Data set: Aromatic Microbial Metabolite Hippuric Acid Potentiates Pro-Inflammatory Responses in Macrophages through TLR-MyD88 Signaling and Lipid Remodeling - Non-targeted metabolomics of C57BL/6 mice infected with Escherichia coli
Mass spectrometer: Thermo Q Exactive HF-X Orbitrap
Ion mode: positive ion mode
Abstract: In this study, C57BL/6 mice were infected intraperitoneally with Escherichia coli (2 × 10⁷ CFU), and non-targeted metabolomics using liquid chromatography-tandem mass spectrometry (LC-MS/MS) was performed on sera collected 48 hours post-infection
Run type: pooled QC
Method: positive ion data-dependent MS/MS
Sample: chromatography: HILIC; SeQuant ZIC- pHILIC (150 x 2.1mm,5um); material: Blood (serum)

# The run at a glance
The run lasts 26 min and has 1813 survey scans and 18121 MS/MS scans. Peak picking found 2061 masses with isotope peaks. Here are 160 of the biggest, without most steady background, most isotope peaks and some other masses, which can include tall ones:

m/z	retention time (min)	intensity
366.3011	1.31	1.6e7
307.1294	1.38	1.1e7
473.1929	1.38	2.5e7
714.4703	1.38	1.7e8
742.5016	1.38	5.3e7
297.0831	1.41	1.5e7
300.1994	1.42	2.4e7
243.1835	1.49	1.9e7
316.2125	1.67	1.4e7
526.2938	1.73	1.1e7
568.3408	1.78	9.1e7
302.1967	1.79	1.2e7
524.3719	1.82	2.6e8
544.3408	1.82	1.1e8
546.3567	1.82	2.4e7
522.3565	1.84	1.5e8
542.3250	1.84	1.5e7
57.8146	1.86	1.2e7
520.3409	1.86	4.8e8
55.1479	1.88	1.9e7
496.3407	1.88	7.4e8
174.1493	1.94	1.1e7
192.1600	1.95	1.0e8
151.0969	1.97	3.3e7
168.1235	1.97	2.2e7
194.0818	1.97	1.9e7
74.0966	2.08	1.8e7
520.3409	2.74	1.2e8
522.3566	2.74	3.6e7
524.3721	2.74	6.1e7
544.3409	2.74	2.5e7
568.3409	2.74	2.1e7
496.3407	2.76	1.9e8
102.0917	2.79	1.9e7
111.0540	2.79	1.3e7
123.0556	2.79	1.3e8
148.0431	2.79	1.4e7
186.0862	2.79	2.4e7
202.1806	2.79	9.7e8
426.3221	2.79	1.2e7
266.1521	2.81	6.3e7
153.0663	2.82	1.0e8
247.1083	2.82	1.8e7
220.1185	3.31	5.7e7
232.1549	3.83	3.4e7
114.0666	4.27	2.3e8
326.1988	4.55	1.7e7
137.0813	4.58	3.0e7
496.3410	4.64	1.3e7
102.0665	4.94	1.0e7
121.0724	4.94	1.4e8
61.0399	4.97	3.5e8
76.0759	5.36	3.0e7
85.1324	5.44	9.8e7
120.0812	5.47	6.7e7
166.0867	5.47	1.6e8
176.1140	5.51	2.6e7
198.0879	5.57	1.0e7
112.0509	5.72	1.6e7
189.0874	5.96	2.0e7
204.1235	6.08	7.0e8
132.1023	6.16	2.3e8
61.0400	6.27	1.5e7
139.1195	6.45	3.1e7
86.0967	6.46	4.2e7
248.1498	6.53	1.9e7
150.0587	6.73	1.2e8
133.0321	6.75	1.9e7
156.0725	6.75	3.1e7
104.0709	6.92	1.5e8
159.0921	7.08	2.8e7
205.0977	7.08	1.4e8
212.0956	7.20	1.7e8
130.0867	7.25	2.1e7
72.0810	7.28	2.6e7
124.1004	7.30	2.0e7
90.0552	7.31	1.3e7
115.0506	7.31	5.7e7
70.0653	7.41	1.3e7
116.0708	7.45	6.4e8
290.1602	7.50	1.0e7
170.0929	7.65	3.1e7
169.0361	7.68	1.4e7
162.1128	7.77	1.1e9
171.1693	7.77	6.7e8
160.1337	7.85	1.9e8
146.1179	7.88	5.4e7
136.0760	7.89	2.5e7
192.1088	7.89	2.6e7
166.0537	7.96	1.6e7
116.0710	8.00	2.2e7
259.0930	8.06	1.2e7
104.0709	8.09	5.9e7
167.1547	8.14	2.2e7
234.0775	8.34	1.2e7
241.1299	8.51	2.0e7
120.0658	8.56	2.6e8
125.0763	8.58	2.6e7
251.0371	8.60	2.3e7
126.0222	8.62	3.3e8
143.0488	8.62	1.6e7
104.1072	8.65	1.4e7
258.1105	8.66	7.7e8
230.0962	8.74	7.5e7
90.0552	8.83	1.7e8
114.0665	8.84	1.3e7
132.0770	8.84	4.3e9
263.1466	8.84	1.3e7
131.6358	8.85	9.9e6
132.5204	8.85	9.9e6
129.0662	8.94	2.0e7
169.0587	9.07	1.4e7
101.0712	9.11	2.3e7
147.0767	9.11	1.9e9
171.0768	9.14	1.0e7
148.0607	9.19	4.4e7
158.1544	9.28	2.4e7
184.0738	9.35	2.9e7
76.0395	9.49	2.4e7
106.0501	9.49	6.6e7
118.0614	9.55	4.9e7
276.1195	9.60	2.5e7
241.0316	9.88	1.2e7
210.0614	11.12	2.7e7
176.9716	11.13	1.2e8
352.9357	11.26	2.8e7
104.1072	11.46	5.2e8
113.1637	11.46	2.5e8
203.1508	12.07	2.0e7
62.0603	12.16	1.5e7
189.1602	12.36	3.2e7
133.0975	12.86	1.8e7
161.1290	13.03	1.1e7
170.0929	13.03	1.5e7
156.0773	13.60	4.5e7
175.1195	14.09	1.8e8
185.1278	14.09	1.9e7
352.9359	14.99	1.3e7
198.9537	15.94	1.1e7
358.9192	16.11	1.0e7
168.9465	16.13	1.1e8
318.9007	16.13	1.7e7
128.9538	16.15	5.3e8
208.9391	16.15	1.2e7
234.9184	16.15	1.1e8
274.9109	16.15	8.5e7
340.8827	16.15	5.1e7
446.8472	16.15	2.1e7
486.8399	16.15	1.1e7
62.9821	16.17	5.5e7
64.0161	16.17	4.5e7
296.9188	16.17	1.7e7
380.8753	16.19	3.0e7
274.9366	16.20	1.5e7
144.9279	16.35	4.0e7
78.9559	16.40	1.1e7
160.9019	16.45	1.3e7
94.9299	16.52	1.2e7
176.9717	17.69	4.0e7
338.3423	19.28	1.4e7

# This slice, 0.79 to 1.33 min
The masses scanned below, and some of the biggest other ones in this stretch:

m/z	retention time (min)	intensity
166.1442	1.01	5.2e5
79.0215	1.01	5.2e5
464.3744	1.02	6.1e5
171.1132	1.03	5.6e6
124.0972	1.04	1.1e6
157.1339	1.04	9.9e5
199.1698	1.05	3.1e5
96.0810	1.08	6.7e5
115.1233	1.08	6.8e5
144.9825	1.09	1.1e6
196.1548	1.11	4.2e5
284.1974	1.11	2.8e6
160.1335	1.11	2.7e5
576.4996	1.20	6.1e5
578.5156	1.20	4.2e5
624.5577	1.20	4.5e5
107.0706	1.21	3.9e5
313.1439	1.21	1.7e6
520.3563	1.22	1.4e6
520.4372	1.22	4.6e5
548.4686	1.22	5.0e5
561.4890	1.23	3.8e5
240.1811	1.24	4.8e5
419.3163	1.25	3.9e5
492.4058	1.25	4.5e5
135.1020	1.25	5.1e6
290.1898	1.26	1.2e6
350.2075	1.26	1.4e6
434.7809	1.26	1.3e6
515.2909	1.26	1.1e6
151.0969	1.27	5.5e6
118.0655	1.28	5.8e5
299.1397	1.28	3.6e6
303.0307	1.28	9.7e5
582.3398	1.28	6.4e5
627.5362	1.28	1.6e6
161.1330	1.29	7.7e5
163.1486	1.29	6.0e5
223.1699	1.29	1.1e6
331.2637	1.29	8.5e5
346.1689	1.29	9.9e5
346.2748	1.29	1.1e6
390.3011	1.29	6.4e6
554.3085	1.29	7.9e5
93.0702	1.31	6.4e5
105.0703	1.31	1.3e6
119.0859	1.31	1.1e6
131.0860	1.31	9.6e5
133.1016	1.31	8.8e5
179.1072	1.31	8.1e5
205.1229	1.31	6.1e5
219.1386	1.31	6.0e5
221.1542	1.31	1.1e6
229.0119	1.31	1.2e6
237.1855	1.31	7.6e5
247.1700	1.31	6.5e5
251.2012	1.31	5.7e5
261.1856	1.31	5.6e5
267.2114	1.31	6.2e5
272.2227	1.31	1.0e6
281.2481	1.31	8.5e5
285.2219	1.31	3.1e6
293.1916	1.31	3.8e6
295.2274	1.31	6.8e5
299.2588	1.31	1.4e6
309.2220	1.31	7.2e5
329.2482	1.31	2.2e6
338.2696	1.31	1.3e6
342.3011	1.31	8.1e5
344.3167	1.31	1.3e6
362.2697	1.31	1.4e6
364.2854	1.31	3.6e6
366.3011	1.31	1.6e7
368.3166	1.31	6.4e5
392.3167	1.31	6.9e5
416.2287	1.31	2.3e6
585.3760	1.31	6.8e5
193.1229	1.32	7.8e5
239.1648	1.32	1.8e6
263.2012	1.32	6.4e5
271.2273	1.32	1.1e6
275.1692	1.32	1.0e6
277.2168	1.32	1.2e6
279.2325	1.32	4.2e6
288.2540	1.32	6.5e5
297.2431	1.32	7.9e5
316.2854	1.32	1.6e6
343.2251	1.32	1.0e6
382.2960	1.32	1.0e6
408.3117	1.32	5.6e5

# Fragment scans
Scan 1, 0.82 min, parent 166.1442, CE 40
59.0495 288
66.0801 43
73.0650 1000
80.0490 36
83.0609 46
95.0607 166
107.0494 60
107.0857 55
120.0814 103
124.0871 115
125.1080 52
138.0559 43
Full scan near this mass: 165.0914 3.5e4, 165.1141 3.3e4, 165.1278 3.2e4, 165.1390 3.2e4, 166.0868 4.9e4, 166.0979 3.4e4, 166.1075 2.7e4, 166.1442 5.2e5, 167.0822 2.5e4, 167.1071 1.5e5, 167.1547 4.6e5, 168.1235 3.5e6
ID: Likely formula C7H16O3 ([M+NH4]+, ion C7H20NO3+). Likely class: Organooxygen compounds.
Structure candidates for C7H16O3 [M+NH4]+, most likely first: 1-(1-methoxypropan-2-yloxy)propan-2-ol, COCC(C)OCC(C)O, p=0.09; 1-(2-methoxypropoxy)propan-2-ol, COC(C)COCC(C)O, p=0.04; 2-(1-methoxypropan-2-yloxy)propan-1-ol, COCC(C)OC(C)CO, p=0.04; 1-ethoxy-2-(2-methoxyethoxy)ethane, CCOCCOCCOC, p=0.03; something else, p=0.80

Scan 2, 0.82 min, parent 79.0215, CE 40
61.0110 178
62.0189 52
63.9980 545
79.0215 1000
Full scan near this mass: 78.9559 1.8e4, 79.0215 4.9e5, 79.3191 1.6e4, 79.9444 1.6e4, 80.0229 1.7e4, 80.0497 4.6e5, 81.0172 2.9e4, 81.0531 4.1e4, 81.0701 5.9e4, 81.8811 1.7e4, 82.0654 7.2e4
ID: Mass differences fit H2O to 61.0110. [M+H]+ of C2H6OS; probably Dimethyl sulfoxide, C[S+](C)[O-] or a near isomer.
Structure candidates for C2H6OS [M+H]+, most likely first: Dimethyl sulfoxide, C[S+](C)[O-], p=0.45; something else, p=0.55

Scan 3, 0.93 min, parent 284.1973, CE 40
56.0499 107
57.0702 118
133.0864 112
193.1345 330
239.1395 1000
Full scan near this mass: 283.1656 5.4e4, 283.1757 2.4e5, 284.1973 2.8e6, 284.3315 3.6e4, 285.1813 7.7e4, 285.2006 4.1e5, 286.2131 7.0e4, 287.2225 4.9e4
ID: Best formula C14H25N3O3 as [M+H]+; not identified further.

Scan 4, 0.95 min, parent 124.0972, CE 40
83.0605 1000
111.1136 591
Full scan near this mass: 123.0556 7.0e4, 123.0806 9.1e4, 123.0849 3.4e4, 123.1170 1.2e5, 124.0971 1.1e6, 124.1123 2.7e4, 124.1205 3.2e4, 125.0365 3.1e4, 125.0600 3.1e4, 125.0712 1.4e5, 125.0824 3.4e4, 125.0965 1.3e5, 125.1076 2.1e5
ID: Tentative composition C4H14NO3+. This ion alone may not settle the call.

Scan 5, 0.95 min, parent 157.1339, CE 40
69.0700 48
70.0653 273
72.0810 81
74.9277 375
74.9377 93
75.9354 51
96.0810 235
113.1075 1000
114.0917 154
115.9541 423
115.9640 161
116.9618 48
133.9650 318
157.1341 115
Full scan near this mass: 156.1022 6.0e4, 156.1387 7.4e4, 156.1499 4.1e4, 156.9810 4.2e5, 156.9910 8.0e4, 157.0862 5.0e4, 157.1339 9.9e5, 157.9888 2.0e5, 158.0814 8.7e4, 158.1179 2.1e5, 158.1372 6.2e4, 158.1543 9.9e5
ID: Composition C8H17N2O+; not identified further.

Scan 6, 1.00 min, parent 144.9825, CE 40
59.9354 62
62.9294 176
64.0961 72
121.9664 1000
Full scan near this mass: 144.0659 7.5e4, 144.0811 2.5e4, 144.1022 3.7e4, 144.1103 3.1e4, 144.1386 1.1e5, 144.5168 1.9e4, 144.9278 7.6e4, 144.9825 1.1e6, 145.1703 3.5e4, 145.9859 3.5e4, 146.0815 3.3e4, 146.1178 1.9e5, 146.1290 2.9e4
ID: Reads as inorganic or metal-containing ion.

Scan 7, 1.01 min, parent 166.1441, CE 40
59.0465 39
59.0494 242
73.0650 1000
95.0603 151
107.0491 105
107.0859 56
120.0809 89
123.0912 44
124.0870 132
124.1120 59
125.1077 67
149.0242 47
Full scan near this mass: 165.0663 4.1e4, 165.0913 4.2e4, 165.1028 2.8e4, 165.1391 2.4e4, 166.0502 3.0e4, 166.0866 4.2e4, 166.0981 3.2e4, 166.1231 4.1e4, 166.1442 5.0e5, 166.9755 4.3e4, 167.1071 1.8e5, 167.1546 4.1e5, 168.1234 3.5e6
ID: Likely formula C7H16O3 ([M+NH4]+, ion C7H20NO3+). Likely class: Organooxygen compounds.
Structure candidates for C7H16O3 [M+NH4]+, most likely first: 1-(1-methoxypropan-2-yloxy)propan-2-ol, COCC(C)OCC(C)O, p=0.09; 1-(2-methoxypropoxy)propan-2-ol, COC(C)COCC(C)O, p=0.04; 2-(1-methoxypropan-2-yloxy)propan-1-ol, COCC(C)OC(C)CO, p=0.04; 1-ethoxy-2-(2-methoxyethoxy)ethane, CCOCCOCCOC, p=0.03; something else, p=0.80

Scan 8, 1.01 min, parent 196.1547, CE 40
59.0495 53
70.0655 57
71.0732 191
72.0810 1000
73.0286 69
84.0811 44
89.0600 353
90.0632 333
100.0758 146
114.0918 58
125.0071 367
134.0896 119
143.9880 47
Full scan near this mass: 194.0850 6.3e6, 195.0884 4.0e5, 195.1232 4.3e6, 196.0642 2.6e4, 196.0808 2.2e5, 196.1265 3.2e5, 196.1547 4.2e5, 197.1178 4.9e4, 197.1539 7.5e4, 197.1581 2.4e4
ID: Tentative composition C8H22NO4+. The call may need more than this one scan. The spectrum may be mixed.

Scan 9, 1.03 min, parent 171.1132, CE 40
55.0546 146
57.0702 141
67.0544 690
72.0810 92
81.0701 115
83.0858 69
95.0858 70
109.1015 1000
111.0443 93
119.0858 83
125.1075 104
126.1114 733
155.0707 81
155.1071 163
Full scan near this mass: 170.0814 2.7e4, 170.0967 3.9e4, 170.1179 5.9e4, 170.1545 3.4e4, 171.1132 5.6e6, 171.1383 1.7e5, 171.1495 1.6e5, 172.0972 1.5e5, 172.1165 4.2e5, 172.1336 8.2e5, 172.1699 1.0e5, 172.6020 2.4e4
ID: Mass differences fit CH2O2 to 125.1075. Composition C8H15N2O2+; not identified further.

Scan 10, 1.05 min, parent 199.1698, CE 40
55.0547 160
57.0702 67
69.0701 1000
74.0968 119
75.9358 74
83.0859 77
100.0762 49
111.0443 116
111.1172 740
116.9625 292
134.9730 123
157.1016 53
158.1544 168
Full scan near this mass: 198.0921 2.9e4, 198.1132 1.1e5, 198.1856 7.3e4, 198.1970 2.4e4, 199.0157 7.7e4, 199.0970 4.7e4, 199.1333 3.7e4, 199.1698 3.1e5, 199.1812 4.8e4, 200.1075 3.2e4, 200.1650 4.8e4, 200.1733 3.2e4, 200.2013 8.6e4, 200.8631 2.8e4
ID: Composition C12H23O2+; not identified further.

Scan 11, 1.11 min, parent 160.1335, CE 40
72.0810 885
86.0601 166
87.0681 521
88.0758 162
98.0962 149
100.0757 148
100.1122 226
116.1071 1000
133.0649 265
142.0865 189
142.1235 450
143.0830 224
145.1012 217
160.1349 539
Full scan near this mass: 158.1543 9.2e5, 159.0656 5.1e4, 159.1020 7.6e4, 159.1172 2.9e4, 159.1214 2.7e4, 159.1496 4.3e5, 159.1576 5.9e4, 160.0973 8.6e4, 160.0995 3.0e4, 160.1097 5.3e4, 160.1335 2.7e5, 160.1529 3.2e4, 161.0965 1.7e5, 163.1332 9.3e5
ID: Composition C8H18NO2+; not identified further.

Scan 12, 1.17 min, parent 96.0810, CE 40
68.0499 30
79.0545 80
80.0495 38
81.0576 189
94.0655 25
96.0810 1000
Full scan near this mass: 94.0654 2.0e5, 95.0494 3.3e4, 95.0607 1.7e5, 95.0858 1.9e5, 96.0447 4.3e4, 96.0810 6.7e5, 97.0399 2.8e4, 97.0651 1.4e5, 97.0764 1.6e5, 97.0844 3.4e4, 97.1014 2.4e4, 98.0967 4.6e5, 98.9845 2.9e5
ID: Composition C6H10N+; not identified further.

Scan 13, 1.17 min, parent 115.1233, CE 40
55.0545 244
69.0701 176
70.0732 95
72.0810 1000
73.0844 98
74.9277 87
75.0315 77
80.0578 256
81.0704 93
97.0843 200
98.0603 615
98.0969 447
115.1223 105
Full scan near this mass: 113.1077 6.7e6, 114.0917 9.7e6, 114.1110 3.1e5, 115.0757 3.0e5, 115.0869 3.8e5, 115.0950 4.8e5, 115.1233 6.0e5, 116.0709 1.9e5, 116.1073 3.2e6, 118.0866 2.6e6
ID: Composition C6H15N2+; not identified further.

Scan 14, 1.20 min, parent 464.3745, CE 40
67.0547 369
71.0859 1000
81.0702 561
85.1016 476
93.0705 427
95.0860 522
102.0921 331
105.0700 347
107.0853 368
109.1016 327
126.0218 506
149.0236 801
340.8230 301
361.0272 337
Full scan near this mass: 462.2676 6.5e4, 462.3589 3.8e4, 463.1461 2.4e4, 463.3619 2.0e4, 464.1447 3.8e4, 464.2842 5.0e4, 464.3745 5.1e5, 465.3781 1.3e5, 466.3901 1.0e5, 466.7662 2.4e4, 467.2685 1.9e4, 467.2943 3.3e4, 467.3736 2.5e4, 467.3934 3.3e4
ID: Tentative composition C28H50NO4+.
Structure candidates for C28H46O4 [M+NH4]+, most likely first: CC(C)C(C)CCC(C)C1CCC2(O)C3=CC(=O)C4CC(O)C(O)CC4(C)C3CCC12C, p=0.11; Secasterone, CC(C)C(C)C(O)C(O)C(C)C1CCC2C3CC(=O)C4CC5OC5CC4(C)C3CCC12C, p=0.08; 3-Dehydroteasterone, CC(C)C(C)C(O)C(O)C(C)C1CCC2C3CC(=O)C4CC(=O)CCC4(C)C3CCC12C, p=0.03; something else, p=0.78

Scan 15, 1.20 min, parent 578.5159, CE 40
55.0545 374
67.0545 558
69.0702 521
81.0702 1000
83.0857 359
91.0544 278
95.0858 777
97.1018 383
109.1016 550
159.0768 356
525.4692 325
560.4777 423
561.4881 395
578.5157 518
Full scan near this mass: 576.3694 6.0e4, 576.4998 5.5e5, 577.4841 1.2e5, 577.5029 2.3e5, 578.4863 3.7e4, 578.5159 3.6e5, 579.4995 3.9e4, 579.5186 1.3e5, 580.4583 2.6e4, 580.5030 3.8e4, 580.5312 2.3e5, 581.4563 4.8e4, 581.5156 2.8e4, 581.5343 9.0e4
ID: Composition C36H68NO4+; not identified further. This ion alone may not settle the call.

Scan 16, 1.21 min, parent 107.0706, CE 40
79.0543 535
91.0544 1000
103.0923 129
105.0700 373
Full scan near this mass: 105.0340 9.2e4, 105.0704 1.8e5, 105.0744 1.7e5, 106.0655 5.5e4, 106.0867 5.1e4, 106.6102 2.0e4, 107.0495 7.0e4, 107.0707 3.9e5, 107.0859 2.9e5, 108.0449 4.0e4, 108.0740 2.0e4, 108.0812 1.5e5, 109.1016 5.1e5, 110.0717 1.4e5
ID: Likely formula C4H10O3 ([M+H]+, ion C4H11O3+).

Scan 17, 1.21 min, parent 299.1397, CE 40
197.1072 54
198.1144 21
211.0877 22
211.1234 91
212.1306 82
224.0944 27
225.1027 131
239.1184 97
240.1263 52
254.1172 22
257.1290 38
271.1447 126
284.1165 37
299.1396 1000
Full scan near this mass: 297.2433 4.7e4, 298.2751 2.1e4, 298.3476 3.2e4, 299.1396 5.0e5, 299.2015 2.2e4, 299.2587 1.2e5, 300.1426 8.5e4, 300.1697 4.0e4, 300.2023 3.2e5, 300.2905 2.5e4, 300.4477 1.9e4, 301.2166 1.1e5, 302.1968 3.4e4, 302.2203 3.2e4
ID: Composition C17H19N2O3+; not identified further.

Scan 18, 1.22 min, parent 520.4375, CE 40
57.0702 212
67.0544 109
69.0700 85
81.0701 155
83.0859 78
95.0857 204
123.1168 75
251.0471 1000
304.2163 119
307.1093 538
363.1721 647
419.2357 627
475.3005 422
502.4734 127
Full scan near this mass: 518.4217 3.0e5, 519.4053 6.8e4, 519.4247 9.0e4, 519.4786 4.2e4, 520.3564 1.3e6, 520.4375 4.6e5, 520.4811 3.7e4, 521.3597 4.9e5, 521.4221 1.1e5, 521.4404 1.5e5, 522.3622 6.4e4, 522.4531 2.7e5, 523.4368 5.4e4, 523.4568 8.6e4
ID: Tentative composition C32H58NO4+. The call may need more than this one scan. Much of the strong signal is not assigned to this ion. The spectrum may be mixed.

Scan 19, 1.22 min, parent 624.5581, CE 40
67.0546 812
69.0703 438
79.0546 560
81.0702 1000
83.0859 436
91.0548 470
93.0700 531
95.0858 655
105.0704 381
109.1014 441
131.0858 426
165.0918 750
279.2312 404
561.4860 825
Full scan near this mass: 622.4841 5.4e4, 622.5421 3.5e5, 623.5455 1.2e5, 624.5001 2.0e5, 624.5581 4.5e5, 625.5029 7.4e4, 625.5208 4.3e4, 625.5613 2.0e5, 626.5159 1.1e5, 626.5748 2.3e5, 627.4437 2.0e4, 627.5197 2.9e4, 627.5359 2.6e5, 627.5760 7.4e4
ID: Tentative composition C38H74NO5+. The call may need more than this one scan.

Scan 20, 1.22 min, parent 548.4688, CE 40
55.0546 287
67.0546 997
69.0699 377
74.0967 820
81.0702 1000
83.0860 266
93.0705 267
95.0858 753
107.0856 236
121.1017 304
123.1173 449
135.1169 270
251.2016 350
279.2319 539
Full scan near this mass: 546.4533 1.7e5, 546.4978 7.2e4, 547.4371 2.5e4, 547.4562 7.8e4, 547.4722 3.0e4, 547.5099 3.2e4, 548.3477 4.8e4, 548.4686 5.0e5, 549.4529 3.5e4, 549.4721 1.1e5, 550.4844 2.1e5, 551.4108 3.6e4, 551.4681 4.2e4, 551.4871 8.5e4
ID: Composition C34H62NO4+; not identified further.

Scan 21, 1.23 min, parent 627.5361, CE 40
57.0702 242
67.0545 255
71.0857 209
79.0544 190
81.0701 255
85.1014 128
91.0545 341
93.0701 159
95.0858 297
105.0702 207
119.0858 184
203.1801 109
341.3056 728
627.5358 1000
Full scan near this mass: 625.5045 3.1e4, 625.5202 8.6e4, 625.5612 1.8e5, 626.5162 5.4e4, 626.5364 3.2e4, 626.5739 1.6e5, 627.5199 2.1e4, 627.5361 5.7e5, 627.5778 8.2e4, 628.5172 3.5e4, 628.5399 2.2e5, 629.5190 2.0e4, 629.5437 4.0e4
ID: Composition C41H71O4+; not identified further. Likely class: Glycerolipids.

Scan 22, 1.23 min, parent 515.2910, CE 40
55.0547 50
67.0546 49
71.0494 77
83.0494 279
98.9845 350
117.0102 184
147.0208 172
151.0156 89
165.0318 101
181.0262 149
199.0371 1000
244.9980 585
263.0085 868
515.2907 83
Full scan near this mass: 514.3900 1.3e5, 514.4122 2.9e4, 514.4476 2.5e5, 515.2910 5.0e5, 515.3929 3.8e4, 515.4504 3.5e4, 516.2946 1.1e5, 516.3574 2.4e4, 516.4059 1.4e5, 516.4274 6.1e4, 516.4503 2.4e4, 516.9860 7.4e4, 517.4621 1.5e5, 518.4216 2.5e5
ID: By mass alone: 83.0494 C5H7O+, 71.0494 C4H7O+. Candidate ion formulas, none certain: C23H49O8P2+ 0.82. If right, neutral C23H48O8P2, [M+H]+.

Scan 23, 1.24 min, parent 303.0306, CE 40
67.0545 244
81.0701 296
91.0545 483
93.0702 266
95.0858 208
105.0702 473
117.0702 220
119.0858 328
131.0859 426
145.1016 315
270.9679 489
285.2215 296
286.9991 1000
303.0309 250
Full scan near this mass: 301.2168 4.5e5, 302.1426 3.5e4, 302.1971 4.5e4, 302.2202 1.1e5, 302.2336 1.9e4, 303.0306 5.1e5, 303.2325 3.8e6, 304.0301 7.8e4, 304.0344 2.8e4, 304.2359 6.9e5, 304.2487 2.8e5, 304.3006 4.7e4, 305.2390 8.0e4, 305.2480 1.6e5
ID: By mass alone: 117.0702 C9H9+, 93.0702 C7H9+, 91.0545 C7H7+, 81.0701 C6H9+, 67.0545 C5H7+. The spectrum may be mixed.

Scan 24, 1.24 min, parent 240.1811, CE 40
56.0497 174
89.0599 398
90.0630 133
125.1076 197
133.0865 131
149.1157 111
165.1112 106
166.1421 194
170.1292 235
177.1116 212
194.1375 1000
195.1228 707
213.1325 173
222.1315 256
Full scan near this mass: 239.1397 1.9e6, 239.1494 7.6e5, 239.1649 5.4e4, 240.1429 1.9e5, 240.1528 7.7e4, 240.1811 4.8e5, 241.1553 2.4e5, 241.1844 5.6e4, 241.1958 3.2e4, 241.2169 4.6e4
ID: Mass differences fit C2H7N to 195.1228. Tentative composition C10H26NO5+. The call may need more than this one scan.

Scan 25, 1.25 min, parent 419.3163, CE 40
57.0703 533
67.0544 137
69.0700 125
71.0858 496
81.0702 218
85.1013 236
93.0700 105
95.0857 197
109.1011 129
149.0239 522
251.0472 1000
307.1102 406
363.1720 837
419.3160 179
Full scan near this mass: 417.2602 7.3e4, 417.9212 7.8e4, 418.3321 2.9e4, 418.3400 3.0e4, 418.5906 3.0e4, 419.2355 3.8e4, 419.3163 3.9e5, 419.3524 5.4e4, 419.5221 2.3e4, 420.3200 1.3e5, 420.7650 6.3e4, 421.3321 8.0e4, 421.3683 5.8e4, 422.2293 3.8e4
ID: Likely formula C26H42O4 ([M+H]+, ion C26H43O4+).

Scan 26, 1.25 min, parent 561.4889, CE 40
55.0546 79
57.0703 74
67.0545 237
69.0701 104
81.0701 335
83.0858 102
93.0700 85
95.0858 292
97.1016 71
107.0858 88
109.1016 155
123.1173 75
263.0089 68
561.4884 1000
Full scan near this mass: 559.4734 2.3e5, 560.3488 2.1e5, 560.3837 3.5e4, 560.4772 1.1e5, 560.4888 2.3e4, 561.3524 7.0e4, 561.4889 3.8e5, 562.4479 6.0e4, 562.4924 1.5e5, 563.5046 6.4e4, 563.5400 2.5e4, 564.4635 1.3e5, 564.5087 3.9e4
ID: Elutes with scan 15, which has this ion among its fragments, so it may be a piece formed before the scan. Without that clue: Composition C36H65O4+; not identified further.

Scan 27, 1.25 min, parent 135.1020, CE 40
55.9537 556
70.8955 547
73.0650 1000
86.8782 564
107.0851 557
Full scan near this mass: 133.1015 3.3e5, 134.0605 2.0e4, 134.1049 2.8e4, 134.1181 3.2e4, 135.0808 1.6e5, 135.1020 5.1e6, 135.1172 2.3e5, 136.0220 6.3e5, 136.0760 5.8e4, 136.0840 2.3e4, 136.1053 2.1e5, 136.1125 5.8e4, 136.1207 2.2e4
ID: Likely formula C6H14O3 ([M+H]+, ion C6H15O3+).

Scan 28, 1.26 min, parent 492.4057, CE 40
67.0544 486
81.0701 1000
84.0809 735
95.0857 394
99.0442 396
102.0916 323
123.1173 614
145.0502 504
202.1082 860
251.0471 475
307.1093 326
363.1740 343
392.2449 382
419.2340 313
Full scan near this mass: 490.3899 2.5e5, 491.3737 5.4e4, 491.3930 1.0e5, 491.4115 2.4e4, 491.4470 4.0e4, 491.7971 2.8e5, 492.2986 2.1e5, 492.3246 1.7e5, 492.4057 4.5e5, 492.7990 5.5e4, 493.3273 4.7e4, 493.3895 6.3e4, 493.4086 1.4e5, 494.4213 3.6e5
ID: Tentative composition C30H54NO4+.

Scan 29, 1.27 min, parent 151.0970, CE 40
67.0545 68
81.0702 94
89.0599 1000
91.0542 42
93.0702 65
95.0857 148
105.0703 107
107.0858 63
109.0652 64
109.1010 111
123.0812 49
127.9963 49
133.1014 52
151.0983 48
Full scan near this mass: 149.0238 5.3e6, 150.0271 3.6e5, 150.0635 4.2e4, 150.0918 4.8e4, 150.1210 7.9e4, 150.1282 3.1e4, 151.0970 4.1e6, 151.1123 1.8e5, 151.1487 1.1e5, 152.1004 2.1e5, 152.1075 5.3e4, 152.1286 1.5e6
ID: Tentatively Triethylene glycol, OCCOCCOCCO or a related isomer (C6H14O4, [M+H]+).
Structure candidates for C6H14O4 [M+H]+, most likely first: Triethylene glycol, OCCOCCOCCO, p=0.46; something else, p=0.54

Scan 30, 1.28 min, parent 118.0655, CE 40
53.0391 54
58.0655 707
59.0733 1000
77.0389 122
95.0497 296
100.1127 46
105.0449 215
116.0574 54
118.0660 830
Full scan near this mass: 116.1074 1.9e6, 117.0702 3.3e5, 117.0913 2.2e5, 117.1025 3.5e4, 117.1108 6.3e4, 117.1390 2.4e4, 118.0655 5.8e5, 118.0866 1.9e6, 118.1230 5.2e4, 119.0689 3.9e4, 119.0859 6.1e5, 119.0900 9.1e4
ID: Composition C8H8N+; not identified further. The spectrum may be mixed.

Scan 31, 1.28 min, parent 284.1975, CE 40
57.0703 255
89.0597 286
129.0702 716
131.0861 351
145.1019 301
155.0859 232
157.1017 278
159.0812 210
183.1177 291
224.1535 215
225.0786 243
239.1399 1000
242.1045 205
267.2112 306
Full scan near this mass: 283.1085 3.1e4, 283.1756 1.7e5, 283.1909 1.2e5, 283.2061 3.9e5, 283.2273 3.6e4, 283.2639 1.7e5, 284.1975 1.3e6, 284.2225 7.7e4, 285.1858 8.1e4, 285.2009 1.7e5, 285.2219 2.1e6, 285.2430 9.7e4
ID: Mass differences fit C2H7N to 239.1399. Tentative composition C14H26N3O3+. The call may need more than this one scan.

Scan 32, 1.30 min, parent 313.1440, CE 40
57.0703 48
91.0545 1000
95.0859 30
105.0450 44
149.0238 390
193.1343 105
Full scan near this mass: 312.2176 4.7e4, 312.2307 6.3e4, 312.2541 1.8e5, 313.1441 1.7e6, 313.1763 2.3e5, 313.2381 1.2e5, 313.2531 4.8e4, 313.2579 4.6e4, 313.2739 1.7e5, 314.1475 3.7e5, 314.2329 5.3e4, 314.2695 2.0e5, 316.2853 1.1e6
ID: [M+H]+ of C19H20O4; probably Benzyl butyl phthalate, CCCCOC(=O)c1ccccc1C(=O)OCc1ccccc1 or a near isomer.

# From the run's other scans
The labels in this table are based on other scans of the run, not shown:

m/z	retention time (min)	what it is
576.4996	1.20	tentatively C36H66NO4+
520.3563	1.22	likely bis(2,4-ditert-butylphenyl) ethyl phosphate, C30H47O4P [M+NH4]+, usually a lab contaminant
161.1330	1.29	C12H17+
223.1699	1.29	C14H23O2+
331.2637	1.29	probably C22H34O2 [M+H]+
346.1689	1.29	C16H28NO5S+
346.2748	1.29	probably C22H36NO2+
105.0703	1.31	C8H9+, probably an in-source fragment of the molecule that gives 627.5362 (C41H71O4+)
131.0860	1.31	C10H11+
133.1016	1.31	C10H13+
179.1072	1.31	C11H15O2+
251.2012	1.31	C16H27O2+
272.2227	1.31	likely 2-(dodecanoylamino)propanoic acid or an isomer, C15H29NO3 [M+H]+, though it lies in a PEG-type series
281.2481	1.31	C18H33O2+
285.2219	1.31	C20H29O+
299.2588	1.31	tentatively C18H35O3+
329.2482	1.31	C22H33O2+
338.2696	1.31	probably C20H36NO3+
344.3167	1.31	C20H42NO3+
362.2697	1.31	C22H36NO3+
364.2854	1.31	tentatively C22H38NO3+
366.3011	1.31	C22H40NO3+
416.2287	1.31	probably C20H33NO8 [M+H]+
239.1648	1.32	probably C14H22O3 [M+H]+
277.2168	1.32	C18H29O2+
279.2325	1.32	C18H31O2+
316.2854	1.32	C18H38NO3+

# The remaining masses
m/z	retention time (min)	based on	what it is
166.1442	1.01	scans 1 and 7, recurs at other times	probably C7H16O3 [M+NH4]+ (perhaps background, or a peak's tail)
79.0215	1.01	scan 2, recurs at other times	likely Dimethyl sulfoxide or an isomer, C2H6OS [M+H]+, usually a lab contaminant (perhaps background, or a peak's tail)
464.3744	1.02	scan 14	tentatively C28H50NO4+
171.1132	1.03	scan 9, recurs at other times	probably C8H15N2O2+ (perhaps background, or a peak's tail)
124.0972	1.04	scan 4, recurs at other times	tentatively C4H14NO3+ (perhaps background, or a peak's tail)
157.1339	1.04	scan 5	C8H17N2O+
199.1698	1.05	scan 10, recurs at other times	C12H23O2+ (perhaps background, or a peak's tail)
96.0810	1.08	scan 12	C6H10N+
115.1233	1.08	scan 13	C6H15N2+
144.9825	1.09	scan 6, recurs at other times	probably an inorganic or metal-containing ion (perhaps background, or a peak's tail)
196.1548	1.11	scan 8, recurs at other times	tentatively C8H22NO4+ (the spectrum may be mixed) (perhaps background, or a peak's tail)
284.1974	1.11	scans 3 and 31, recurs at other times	probably C14H25N3O3 [M+H]+ (perhaps background, or a peak's tail)
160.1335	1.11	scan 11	C8H18NO2+
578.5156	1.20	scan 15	probably C36H68NO4+
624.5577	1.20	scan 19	tentatively C38H74NO5+
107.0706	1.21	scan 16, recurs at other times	probably C4H10O3 [M+H]+ (perhaps background, or a peak's tail)
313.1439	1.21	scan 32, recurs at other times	likely Benzyl butyl phthalate or an isomer, C19H20O4 [M+H]+, usually a lab contaminant (perhaps background, or a peak's tail)
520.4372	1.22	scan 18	tentatively C32H58NO4+ (the spectrum may be mixed)
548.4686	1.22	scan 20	C34H62NO4+
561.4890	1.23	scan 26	C36H65O4+
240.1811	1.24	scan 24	tentatively C10H26NO5+
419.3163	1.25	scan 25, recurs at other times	probably C26H42O4 [M+H]+ (perhaps background, or a peak's tail)
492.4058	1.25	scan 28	tentatively C30H54NO4+
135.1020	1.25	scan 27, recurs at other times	probably C6H14O3 [M+H]+ (perhaps background, or a peak's tail)
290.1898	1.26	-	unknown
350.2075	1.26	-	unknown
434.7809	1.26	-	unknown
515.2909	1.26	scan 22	unknown
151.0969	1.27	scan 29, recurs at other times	tentatively Triethylene glycol or an isomer, C6H14O4 [M+H]+, usually a lab contaminant (perhaps background, or a peak's tail)
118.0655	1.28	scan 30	probably C8H8N+ (the spectrum may be mixed)
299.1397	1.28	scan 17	C17H19N2O3+
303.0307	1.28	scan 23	unknown
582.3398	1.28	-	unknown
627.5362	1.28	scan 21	C41H71O4+
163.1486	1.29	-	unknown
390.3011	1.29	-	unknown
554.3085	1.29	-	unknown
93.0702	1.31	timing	probably an in-source fragment of the molecule that gives 627.5362 (C41H71O4+)
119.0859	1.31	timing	probably an in-source fragment of the molecule that gives 627.5362 (C41H71O4+)
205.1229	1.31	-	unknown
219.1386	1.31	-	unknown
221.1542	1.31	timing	probably [M+H-H2O]+ of the molecule that gives 239.1648 (C14H22O3)
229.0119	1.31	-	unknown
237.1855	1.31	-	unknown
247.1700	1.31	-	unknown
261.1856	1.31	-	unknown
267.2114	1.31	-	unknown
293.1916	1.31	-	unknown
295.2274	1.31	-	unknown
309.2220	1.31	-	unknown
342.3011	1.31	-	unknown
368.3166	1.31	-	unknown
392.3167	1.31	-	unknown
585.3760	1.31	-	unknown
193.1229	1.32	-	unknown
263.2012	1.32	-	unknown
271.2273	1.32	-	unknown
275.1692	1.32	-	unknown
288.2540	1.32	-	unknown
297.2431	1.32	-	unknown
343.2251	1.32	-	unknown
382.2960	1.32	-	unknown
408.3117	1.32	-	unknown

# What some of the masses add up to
- At 1.32 min, 2 masses probably come from one molecule, C14H22O3: 239.1648 [M+H]+ and 221.1542 [M+H-H2O]+.